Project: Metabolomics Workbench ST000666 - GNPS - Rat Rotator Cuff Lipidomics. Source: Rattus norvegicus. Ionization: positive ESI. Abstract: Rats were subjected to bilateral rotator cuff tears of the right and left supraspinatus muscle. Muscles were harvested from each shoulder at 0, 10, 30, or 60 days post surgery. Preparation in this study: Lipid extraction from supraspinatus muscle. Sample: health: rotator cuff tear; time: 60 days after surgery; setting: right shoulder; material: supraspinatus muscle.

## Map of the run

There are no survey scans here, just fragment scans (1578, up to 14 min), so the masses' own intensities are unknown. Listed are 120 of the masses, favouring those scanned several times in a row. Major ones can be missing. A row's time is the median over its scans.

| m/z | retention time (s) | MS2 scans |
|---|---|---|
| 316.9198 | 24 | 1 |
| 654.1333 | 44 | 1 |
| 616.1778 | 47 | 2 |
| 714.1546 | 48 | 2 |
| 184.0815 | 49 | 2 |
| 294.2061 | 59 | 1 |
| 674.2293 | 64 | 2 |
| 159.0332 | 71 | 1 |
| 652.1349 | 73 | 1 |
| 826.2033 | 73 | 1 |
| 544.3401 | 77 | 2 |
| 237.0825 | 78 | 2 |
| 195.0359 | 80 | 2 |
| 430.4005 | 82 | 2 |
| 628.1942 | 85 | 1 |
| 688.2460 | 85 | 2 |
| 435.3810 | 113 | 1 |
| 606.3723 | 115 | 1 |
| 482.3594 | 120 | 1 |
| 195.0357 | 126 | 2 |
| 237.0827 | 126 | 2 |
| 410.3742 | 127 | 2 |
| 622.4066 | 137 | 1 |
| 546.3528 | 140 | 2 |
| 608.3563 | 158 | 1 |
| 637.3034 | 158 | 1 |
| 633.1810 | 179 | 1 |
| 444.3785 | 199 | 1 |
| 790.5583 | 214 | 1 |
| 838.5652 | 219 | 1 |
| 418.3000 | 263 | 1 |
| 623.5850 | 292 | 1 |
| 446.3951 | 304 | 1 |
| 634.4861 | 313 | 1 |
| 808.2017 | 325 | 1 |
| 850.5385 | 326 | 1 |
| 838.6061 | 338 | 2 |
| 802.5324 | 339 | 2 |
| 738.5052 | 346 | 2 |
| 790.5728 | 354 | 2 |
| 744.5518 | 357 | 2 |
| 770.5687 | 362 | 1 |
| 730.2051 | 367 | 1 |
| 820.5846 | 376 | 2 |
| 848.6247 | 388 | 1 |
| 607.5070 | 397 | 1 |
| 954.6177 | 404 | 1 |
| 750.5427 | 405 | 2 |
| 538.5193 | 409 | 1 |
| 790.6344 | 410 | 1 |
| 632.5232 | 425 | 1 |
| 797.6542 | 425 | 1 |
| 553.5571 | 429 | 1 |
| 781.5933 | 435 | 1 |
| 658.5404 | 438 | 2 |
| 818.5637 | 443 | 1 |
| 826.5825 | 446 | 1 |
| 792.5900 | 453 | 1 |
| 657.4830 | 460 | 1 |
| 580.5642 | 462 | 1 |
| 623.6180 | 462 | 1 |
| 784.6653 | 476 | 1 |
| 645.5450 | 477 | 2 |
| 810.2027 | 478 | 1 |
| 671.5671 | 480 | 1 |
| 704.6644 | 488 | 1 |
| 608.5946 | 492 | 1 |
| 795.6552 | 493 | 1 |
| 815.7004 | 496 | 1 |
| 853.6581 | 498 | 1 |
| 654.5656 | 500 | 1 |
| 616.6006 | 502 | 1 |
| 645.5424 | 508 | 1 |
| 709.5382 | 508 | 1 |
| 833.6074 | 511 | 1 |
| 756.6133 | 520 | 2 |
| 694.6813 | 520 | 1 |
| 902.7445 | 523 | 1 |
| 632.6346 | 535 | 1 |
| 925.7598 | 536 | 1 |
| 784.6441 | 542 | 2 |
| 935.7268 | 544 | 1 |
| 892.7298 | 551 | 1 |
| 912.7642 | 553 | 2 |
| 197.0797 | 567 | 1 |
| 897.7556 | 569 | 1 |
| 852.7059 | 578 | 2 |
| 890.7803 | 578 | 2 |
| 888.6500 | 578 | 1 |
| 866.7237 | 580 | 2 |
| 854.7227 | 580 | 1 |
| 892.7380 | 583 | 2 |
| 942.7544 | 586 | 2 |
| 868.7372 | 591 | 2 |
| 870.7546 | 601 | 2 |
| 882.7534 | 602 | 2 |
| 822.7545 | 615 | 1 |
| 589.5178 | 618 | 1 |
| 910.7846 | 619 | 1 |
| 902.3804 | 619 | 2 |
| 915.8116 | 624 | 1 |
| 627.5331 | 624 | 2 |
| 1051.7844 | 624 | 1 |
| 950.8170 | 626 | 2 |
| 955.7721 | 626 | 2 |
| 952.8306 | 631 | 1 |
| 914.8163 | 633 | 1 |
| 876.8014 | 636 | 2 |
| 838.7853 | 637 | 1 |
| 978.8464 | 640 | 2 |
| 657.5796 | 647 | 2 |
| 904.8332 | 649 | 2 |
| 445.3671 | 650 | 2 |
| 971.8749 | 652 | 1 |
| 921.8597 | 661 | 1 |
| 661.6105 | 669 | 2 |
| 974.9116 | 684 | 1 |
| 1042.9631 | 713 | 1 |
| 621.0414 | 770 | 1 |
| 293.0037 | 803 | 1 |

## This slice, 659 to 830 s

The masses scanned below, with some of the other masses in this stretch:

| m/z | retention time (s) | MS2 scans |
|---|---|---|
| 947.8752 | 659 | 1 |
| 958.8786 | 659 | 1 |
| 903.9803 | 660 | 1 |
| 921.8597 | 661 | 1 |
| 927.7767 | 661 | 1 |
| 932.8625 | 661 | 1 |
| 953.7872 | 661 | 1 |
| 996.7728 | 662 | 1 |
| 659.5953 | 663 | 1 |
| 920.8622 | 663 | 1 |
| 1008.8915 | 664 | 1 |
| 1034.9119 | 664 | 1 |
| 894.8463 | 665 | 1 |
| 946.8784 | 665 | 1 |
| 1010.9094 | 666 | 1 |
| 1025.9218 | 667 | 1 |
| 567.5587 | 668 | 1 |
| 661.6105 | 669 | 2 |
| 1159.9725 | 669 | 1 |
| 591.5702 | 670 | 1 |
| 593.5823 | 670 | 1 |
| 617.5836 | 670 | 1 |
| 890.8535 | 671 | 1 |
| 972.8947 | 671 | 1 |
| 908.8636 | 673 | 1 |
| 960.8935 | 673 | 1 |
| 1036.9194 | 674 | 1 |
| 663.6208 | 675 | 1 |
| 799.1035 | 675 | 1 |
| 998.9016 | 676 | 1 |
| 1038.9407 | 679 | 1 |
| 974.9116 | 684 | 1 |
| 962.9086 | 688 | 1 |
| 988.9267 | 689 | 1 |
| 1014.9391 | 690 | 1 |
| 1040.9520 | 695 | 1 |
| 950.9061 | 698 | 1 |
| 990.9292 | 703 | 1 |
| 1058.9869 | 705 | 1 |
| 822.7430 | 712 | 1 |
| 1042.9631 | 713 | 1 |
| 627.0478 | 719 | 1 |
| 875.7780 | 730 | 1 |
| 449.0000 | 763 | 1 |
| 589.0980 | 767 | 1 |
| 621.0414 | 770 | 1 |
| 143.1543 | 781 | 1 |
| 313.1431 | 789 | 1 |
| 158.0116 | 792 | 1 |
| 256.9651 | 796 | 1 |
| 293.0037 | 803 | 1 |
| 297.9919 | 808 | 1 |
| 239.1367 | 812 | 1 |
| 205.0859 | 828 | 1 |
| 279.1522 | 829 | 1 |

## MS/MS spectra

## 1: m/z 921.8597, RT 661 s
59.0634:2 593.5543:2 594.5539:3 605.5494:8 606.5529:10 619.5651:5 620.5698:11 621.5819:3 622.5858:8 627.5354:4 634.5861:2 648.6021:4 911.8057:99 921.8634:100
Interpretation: Best ion formula, uncertain: C57H113N2O6+. This ion alone may not settle the call.

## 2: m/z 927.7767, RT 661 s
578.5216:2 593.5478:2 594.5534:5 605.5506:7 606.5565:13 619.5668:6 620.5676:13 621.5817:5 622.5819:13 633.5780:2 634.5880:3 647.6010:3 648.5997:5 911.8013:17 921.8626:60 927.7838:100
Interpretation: Composition C57H108KO6+; not identified further. This ion alone may not settle the call.

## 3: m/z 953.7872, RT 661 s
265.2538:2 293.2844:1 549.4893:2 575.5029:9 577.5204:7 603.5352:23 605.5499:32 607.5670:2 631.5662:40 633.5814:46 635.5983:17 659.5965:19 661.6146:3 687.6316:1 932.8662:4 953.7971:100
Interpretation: Best ion formula, uncertain: C59H110KO6+.

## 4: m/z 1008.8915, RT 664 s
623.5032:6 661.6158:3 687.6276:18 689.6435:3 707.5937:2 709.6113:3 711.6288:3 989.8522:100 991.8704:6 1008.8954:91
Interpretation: Best ion formula, uncertain: C65H118NO6+.

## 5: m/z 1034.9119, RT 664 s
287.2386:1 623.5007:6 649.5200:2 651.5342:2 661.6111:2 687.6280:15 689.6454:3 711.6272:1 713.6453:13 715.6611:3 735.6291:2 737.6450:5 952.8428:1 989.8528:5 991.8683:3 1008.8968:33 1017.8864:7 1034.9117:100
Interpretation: Composition C67H120NO6+; not identified further. Estimated probability 0.92. Class: Glycerolipids.

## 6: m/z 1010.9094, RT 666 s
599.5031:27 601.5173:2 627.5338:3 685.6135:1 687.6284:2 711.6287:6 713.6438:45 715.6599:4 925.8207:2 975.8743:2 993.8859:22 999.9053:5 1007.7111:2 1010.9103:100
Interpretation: Fragments: 993.8859 C65H117O6+, 713.6438 C47H85O4+, 599.5031 C39H67O4+. Level 3: TG 62:5 | C65H116O6 | [M+NH4]+.

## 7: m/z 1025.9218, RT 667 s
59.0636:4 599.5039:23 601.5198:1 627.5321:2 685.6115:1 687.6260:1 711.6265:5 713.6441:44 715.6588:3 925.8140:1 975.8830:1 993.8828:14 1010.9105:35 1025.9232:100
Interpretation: Best ion formula, uncertain: C65H121N2O6+. This ion alone may not settle the call. Estimated probability 0.74.

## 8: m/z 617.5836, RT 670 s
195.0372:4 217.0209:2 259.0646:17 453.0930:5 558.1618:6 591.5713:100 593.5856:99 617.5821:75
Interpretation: Tentative formulas, best first: C41H77O3+, score 0.27.

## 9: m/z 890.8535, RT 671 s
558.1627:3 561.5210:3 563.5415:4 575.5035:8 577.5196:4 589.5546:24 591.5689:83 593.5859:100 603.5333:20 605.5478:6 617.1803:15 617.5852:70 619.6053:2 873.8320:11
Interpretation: Best ion formula, uncertain: C57H112NO5+.

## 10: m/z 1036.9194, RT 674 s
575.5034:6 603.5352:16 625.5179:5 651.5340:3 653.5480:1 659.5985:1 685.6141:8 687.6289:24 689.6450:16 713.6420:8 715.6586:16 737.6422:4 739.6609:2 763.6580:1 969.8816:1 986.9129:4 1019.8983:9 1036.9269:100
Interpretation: Best ion formula, uncertain: C67H120NO6+.

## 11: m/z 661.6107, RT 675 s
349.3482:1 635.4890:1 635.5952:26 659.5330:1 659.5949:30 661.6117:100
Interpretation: Tentative formulas, best first: C43H81O4+, score 0.49.

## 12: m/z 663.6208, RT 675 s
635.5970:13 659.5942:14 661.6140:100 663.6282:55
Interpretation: Likely inorganic or metal-containing ion. Estimated probability 0.65.

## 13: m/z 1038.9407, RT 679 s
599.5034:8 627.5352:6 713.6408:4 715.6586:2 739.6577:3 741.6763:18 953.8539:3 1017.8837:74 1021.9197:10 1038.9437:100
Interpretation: Best ion formula, uncertain: C67H124NO6+.

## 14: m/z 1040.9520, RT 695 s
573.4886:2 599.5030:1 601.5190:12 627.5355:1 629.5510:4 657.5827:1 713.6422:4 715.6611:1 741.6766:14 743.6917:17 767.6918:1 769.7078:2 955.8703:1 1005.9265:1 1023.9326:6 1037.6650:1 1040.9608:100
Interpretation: Fragments: 1023.9326 C67H123O6+, 743.6917 C49H91O4+, 741.6766 C49H89O4+, 713.6422 C47H85O4+, 629.5510 C41H73O4+, 601.5190 C39H69O4+. Best ion formula, uncertain: C67H126NO6+.

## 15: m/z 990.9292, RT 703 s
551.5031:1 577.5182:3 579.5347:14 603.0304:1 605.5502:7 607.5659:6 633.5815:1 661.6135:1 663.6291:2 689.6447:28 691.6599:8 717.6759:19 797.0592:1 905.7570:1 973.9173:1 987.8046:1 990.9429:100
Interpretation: Best ion formula, uncertain: C63H122NO6+.

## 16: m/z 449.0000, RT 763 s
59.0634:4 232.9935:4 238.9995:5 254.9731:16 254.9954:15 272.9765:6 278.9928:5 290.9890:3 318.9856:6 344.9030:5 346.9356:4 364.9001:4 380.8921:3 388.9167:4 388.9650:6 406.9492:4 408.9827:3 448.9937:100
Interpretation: Likely inorganic or metal-containing ion. Estimated probability 0.65.

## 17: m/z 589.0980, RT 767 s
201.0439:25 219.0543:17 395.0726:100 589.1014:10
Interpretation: Tentative formulas, best first: C14H31NaO21P+, score 0.14.

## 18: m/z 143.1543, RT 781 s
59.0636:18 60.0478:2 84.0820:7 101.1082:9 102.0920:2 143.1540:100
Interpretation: Best ion formula, uncertain: C8H19N2+. A better scan would help confirm this.

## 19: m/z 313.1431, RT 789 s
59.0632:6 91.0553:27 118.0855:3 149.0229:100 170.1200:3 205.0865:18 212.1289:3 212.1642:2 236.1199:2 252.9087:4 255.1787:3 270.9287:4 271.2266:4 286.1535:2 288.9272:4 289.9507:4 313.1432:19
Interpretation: Best ion formula, uncertain: C19H21O4+. This spectrum alone may not be enough to confirm it. Estimated probability 0.68.
Possible structures for C19H20O4 [M+H]+ (probability):
- 0.56 Benzyl butyl phthalate, CCCCOC(=O)c1ccccc1C(=O)OCc1ccccc1
- 0.44 not listed

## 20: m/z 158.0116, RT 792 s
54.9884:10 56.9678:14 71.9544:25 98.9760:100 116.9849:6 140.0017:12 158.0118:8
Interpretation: Likely inorganic or metal-containing ion. Estimated probability 0.80.

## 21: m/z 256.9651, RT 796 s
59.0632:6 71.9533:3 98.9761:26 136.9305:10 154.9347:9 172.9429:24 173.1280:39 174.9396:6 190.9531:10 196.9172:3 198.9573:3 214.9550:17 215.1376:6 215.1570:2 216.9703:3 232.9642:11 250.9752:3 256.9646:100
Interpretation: Likely inorganic or metal-containing ion. Estimated probability 0.80.

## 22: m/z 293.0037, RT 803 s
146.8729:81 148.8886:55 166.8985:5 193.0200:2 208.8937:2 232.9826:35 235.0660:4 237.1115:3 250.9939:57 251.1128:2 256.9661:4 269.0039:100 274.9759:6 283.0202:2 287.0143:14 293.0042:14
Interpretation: Neutral losses: C2H2O to 250.9939, C2H4O2 to 232.9826.

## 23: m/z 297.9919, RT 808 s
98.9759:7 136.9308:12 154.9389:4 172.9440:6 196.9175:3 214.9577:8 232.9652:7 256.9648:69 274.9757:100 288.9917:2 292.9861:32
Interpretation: Likely inorganic or metal-containing ion. Estimated probability 0.80.

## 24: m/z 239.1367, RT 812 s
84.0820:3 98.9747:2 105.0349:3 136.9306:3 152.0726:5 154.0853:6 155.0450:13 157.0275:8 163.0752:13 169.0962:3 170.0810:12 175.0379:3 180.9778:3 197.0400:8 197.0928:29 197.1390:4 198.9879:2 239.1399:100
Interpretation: No confident match or formula.

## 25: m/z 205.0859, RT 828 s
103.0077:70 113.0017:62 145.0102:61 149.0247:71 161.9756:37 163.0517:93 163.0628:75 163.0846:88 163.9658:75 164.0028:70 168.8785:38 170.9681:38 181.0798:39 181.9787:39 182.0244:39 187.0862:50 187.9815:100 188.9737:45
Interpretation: Best ion formula, uncertain: C12H13O3+. This spectrum alone may not be enough to confirm it. Much of the strong signal is not assigned to this ion.

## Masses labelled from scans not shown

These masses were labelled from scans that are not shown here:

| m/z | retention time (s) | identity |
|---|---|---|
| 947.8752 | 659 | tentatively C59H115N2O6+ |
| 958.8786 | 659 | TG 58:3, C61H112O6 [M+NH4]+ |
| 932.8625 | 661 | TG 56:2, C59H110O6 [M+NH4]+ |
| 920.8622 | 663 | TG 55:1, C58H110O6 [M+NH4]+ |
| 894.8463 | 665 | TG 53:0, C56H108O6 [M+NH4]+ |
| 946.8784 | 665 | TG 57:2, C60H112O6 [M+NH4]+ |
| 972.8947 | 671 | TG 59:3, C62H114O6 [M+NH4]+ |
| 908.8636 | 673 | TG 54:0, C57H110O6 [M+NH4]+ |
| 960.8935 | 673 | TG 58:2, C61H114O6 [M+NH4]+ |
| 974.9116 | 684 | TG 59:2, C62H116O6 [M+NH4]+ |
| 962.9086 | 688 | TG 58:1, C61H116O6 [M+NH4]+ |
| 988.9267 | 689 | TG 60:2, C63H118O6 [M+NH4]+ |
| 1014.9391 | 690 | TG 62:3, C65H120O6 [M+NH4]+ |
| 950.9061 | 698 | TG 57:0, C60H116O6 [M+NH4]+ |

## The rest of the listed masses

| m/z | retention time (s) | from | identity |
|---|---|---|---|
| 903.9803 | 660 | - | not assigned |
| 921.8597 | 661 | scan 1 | tentatively C57H113N2O6+ |
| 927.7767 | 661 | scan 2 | probably C57H108KO6+ |
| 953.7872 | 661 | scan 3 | tentatively C59H110KO6+ |
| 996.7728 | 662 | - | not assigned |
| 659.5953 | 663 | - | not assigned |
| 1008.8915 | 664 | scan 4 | tentatively C65H118NO6+ |
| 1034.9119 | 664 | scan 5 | C67H120NO6+ |
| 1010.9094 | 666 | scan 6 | TG 62:5, C65H116O6 [M+NH4]+ |
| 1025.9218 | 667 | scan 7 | tentatively C65H121N2O6+ |
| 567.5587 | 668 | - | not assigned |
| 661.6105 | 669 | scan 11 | not assigned |
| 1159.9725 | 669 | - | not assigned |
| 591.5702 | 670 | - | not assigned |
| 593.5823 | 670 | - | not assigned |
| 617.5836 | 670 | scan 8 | not assigned |
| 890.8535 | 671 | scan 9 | tentatively C57H112NO5+ |
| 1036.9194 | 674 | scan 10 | perhaps an isotope peak of C67H120NO6+ |
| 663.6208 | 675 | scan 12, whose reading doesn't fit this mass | not assigned |
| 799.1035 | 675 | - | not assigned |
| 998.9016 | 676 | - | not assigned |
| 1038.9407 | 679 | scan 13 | tentatively C67H124NO6+ |
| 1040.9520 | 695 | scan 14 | tentatively C67H126NO6+ |
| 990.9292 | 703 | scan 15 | perhaps an isotope peak of C63H122NO6+ |
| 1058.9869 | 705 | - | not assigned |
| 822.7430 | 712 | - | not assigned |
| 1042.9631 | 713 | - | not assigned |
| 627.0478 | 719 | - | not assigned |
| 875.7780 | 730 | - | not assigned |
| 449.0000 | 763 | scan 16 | probably an inorganic or metal-containing ion |
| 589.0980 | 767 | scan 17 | not assigned |
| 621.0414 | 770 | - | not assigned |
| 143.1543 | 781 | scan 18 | tentatively C8H19N2+ |
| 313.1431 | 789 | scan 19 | tentatively C19H21O4+ |
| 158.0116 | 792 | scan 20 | probably an inorganic or metal-containing ion |
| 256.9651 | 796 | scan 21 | probably an inorganic or metal-containing ion |
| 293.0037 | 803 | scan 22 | not assigned |
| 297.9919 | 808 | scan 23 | probably an inorganic or metal-containing ion |
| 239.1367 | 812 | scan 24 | not assigned |
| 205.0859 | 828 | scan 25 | tentatively C12H13O3+ (the spectrum may be mixed) |
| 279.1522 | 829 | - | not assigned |